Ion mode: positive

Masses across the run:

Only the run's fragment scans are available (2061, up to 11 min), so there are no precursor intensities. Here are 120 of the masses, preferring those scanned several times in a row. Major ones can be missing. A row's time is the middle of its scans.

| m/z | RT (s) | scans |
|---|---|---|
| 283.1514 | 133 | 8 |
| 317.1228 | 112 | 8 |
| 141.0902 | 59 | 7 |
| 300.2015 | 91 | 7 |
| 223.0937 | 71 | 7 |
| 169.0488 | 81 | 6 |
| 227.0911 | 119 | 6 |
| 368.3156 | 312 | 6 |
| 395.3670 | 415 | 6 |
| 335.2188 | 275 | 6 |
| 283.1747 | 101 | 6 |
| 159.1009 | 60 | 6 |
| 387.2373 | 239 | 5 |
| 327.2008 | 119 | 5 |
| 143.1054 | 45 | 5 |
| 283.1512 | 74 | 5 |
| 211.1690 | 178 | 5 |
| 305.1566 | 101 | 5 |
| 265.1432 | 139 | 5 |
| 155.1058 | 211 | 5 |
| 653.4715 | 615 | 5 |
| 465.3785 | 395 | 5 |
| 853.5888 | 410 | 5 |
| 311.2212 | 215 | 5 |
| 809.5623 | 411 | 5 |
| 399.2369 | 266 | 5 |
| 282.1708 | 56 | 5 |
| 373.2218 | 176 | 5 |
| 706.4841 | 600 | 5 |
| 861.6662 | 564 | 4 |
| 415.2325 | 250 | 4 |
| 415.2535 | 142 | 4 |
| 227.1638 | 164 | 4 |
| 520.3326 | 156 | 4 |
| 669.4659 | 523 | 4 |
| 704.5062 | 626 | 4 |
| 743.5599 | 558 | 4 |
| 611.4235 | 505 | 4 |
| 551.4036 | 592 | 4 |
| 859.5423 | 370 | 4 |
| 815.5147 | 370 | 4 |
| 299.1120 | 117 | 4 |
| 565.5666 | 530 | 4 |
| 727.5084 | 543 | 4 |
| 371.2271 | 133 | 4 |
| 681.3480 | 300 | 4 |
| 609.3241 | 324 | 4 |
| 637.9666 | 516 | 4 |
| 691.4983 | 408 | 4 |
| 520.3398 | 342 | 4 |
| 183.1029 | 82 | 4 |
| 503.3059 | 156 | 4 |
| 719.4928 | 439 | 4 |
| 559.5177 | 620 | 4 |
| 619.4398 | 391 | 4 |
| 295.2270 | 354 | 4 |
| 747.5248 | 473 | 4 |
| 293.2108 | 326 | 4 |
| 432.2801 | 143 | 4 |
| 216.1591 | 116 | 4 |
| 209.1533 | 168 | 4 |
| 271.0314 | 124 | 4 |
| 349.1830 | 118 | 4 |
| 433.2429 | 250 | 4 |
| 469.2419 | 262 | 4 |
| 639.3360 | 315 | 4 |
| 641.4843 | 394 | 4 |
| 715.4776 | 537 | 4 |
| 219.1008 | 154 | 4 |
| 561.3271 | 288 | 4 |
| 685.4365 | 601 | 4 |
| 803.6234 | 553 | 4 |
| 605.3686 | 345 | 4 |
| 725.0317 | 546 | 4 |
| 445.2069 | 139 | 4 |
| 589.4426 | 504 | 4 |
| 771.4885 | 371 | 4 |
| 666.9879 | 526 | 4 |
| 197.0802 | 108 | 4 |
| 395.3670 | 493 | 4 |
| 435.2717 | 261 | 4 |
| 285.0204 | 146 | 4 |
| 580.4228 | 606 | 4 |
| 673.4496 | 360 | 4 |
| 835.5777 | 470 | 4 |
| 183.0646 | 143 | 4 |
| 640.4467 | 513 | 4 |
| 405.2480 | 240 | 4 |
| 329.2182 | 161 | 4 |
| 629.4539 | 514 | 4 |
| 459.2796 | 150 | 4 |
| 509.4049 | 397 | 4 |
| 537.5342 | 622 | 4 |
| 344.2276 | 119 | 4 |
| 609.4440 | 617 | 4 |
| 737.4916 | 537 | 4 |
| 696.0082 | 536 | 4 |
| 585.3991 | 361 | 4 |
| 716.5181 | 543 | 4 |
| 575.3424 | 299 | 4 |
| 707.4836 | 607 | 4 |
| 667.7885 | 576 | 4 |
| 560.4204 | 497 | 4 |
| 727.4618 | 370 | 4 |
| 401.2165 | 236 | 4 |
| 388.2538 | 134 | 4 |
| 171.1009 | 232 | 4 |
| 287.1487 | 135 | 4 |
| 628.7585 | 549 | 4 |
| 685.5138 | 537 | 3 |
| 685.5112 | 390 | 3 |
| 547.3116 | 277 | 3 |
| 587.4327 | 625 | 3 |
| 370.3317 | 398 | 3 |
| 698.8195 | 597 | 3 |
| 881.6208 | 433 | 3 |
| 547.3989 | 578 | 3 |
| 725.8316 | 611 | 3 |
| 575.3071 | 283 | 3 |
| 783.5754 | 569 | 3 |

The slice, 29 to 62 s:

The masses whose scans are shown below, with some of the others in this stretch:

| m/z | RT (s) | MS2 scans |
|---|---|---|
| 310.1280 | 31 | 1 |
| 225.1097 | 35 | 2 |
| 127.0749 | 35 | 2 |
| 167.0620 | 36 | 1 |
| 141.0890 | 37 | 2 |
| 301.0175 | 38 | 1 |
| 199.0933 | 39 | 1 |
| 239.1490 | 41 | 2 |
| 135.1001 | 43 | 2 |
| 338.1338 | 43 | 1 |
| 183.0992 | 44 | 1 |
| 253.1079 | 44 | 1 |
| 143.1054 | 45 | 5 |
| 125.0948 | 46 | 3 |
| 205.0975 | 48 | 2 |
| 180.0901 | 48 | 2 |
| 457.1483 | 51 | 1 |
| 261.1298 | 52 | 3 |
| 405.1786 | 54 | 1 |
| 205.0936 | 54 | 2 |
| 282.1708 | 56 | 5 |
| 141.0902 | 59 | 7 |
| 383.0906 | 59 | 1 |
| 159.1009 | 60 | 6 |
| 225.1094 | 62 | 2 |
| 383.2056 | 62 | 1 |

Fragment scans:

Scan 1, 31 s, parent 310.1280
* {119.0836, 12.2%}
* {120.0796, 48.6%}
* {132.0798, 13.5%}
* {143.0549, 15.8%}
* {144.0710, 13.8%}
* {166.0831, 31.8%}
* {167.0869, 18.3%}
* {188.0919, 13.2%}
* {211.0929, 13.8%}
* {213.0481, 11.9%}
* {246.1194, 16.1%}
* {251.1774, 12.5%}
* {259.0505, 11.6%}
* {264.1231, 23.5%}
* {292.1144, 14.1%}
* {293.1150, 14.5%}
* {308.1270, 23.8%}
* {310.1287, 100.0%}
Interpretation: Tentative composition C15H20NO6+.

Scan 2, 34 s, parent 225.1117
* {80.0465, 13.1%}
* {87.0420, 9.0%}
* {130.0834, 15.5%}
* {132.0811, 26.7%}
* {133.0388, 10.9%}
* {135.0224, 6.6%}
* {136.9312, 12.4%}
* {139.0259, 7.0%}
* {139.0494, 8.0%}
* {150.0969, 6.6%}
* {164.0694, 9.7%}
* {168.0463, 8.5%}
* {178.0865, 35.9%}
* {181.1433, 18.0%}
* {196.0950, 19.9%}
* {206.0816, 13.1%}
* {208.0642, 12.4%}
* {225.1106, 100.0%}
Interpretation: Ion formula C12H17O4+; adduct and structure open. This scan alone may not settle the call.

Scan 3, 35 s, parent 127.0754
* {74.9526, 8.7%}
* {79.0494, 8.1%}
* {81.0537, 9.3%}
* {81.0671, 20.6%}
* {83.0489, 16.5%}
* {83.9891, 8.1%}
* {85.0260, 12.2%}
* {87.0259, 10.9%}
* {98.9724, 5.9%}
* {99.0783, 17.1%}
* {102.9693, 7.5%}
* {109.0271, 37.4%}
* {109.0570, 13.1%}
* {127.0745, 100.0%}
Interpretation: C7H11O2+; most likely C7H10O2 as [M+H]+. No structure assigned.

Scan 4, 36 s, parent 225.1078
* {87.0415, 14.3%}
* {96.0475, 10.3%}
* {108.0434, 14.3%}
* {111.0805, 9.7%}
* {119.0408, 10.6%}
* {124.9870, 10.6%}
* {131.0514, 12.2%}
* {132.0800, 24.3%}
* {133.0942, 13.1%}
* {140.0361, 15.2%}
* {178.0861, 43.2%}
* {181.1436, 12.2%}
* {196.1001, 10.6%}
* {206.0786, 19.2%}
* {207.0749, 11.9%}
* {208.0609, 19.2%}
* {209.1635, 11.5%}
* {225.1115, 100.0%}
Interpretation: No confident formula. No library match.

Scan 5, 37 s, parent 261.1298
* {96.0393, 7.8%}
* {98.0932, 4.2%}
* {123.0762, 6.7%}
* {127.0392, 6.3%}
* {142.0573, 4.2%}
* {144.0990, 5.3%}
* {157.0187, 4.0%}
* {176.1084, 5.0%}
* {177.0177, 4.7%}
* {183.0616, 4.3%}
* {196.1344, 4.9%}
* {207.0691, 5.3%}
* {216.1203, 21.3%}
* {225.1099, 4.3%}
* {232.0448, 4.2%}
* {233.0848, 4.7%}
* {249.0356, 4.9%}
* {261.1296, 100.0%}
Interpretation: Tentative composition C10H22NaO6+. This ion alone may not settle the call.

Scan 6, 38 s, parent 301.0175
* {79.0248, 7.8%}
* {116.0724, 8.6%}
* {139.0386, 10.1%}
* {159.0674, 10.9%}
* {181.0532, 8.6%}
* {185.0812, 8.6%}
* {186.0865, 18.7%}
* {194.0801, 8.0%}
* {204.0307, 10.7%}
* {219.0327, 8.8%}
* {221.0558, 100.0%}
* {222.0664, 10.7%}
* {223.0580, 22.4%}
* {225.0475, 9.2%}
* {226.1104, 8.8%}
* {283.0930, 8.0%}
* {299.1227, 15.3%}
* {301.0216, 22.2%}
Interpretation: Fragments with one fitting formula: 139.0386 C7H7O3+. No confident formula. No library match.

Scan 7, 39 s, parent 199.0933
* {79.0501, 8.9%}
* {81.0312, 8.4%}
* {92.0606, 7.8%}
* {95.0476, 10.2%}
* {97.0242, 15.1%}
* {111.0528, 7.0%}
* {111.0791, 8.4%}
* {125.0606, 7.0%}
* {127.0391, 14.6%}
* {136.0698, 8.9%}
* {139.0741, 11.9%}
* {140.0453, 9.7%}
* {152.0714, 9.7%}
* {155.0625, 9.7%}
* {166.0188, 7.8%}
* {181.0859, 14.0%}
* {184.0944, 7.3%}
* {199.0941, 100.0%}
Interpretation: Tentative composition C8H16NaO4+. This scan alone may not settle the call.

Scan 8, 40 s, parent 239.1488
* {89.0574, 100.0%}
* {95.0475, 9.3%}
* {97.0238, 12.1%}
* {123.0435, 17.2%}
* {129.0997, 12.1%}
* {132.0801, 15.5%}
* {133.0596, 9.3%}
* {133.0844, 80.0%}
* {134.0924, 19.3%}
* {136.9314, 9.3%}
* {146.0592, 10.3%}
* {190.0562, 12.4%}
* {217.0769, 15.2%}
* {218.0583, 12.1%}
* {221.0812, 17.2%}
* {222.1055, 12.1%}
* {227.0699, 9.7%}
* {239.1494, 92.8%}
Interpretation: Fragments with one fitting formula: 132.0801 C9H10N+. No confident formula. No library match.

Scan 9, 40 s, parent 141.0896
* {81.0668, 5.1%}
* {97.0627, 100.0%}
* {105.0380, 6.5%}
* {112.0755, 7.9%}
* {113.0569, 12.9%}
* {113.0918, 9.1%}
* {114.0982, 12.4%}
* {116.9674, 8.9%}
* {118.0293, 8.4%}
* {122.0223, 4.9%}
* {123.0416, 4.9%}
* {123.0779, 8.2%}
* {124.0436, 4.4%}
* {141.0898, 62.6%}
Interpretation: Losses from the precursor: C2H4 to 113.0569. Fragments with one fitting formula: 112.0755 C6H10NO+. No confident formula. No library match.

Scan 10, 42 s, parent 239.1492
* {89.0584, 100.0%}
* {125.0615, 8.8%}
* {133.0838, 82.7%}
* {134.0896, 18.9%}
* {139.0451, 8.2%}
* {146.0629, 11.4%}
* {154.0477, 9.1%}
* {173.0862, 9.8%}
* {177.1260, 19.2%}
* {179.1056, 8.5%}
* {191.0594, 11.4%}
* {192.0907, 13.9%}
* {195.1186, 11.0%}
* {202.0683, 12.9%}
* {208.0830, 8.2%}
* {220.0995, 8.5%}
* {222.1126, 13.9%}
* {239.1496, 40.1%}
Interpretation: Ion formula C10H23O6+; adduct and structure open. This scan alone may not settle the call.

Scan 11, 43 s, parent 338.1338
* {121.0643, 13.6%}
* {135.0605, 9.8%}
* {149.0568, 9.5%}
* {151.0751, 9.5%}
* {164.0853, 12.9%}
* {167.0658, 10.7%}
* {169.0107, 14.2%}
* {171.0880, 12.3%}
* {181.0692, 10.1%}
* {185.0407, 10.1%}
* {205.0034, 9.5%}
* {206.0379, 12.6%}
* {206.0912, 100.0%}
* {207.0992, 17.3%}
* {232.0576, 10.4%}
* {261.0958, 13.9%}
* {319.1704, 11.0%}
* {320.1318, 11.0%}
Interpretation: Candidate ion formulas, none certain: C16H21FN3O2S+ 0.79. Top candidate: [M+H]+ of C16H20FN3O2S. If C16H21FN3O2S+: assigned ions: 232.0576 C13H11FNS+, 206.0912 C10H12N3O2+, 185.0407 C12H9S+, 181.0692 C7H14FO2S+, 151.0751 C9H11O2+, 135.0605 C9H8F+. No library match.

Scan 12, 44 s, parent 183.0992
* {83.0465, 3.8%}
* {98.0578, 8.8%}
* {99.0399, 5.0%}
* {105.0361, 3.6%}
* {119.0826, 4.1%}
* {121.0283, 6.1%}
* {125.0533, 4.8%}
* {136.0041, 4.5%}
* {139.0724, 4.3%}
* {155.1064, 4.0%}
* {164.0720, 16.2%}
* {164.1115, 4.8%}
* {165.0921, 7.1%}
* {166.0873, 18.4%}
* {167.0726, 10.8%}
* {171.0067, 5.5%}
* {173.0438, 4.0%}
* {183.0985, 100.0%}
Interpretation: Likely inorganic or metal-containing ion. This scan alone may not settle the call. Confidence 0.63.

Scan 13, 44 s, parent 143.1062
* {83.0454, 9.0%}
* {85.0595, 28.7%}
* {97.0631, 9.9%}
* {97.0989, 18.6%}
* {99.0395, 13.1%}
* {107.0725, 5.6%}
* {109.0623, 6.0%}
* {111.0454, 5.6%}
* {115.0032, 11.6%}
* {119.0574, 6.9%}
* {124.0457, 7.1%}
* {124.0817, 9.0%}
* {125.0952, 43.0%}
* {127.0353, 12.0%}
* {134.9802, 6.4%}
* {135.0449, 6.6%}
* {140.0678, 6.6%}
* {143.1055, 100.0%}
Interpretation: Tentative composition C8H15O2+.

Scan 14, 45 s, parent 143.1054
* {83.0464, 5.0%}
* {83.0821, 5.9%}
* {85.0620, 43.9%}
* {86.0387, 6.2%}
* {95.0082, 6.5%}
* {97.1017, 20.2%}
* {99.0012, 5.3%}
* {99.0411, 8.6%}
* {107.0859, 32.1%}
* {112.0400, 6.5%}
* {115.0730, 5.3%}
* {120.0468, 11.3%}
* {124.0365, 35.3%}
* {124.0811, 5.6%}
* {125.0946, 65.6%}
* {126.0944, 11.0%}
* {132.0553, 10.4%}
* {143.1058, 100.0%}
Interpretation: Losses from the precursor: H2O to 125.0946. No confident formula. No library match.

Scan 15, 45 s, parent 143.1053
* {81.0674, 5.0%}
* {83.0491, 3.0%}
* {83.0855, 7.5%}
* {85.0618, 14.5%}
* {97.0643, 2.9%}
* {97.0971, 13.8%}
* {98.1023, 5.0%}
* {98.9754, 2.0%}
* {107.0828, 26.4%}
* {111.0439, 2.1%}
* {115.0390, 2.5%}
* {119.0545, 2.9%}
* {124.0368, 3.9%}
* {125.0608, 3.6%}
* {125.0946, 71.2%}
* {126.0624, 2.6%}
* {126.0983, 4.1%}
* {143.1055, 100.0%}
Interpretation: Losses from the precursor: H2O to 125.0946, 2 H2O to 107.0828. Fragments with one fitting formula: 83.0855 C6H11+. No confident formula. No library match.

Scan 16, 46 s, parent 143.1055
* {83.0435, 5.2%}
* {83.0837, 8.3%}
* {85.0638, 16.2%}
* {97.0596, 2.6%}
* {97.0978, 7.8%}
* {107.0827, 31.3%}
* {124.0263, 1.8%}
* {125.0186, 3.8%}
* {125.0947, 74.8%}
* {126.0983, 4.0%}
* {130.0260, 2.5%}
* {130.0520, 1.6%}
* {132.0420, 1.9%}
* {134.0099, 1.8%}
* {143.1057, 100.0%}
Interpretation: Losses from the precursor: H2O to 125.0947, C2H4O2 to 83.0837. No confident formula. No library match.

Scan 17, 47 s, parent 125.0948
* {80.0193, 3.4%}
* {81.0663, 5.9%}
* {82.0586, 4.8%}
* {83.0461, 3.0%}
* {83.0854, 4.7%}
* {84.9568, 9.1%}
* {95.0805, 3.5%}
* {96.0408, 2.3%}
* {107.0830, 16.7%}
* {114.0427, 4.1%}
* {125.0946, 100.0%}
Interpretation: Losses from the precursor: H2O to 107.0830. Fragments with one fitting formula: 83.0854 C6H11+. No confident formula. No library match.

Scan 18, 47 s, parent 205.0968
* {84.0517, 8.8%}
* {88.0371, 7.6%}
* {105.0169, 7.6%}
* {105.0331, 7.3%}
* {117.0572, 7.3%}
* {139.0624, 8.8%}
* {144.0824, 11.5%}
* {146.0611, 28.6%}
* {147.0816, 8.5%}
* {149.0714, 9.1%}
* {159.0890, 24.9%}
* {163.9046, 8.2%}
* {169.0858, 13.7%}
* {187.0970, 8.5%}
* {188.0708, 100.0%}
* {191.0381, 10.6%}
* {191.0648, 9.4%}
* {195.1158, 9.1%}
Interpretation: C11H13N2O2+; most likely C11H12N2O2 as [M+H]+. No structure assigned.

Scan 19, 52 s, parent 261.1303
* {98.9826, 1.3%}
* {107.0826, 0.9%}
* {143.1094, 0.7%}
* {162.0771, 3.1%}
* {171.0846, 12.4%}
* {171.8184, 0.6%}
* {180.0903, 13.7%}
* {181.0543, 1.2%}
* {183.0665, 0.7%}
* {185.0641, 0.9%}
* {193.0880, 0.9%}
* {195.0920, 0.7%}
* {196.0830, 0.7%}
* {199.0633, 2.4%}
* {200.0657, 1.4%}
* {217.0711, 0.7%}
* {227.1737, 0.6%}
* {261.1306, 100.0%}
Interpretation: Tentative composition C10H22NaO6+. This ion alone may not settle the call.

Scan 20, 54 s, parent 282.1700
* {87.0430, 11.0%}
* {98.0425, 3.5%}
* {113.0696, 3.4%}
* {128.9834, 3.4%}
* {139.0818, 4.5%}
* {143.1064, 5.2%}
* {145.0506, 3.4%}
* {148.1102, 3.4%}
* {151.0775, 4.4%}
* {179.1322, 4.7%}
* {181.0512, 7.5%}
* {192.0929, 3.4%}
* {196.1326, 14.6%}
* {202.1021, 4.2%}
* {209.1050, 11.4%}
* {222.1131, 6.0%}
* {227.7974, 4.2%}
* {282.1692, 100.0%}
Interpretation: Tentative composition C15H24NO4+.

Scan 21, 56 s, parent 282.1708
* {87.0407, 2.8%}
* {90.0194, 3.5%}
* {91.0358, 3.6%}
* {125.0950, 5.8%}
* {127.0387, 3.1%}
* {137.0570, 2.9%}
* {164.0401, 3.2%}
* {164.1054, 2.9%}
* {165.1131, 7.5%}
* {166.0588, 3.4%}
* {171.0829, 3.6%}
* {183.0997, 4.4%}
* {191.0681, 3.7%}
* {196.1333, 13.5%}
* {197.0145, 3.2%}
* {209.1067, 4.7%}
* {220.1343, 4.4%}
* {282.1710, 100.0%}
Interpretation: Fragments with one fitting formula: 127.0387 C6H7O3+. No confident formula. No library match.

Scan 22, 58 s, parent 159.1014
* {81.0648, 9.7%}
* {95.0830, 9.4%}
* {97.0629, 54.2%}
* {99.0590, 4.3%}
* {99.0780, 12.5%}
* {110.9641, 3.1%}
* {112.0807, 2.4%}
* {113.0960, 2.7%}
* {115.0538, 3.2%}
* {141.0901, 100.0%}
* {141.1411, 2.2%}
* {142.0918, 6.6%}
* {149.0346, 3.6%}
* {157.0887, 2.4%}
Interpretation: C8H15O3+; most likely C8H14O3 as [M+H]+. No structure assigned. This scan alone may not settle the call. Confidence 0.81.
Peak formulas, by exact mass: 141.0901 = C8H13O2+

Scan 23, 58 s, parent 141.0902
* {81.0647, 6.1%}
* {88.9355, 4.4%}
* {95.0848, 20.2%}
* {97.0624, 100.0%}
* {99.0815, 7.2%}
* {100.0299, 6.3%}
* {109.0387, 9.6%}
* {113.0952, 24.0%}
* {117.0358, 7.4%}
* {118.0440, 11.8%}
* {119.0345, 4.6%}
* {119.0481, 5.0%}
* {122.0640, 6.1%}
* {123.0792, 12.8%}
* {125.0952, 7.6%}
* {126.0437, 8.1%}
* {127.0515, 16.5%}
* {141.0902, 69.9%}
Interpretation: Elutes with scan 22, and the two masses fit one molecule, C8H14O3, as [M+H]+ there and [M+H-H2O]+ here. The ion is then C8H13O2+.

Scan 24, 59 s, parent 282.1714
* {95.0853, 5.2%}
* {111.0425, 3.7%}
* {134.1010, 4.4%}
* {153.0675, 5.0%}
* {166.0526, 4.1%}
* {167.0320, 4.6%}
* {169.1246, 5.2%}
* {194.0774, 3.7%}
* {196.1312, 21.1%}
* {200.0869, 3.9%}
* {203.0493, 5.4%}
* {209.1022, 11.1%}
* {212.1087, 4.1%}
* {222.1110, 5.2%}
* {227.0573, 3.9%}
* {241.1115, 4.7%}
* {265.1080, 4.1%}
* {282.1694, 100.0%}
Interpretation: Fragments with one fitting formula: 95.0853 C7H11+. No confident formula. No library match.

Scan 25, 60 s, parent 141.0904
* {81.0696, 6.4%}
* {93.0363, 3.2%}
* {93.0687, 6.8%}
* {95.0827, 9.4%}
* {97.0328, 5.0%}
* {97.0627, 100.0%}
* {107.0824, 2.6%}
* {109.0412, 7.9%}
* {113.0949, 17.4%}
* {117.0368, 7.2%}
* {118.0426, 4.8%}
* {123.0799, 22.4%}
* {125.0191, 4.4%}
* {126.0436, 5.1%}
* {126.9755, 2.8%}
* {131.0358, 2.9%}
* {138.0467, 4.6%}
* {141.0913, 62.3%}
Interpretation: Appears at about the same time as scan 22, and together they fit one molecule, C8H14O3, as [M+H]+ there and [M+H-H2O]+ here. That would make the ion C8H13O2+.

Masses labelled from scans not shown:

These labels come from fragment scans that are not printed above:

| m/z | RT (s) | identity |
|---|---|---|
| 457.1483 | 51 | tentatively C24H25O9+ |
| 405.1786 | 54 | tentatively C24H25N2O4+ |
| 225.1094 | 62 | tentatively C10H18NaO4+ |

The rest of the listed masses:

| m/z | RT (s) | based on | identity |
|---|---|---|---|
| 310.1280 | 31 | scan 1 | tentatively C15H20NO6+ |
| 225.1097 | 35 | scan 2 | probably C12H17O4+ |
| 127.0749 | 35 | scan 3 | probably C7H10O2 [M+H]+ |
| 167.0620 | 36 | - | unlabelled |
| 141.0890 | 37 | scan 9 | unlabelled |
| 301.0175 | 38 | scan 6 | unlabelled |
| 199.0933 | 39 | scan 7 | tentatively C8H16NaO4+ |
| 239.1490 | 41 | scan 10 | probably C10H23O6+ |
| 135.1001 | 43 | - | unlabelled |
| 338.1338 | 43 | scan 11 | unlabelled |
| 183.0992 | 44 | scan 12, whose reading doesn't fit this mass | unlabelled |
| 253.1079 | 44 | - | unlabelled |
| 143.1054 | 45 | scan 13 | tentatively C8H15O2+ |
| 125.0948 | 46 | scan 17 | unlabelled |
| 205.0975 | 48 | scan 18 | probably C11H12N2O2 [M+H]+ |
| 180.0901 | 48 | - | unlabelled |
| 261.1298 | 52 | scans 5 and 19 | tentatively C10H22NaO6+ |
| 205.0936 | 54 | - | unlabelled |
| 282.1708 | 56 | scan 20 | tentatively C15H24NO4+ |
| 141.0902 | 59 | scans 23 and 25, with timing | probably [M+H-H2O]+ of the molecule that gives 159.1009 (C8H14O3) |
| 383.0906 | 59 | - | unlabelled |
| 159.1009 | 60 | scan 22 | probably C8H14O3 [M+H]+ |
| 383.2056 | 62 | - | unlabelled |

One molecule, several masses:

- At 60 s, 2 masses probably come from one molecule, C8H14O3: 159.1009 [M+H]+ and 141.0902 [M+H-H2O]+.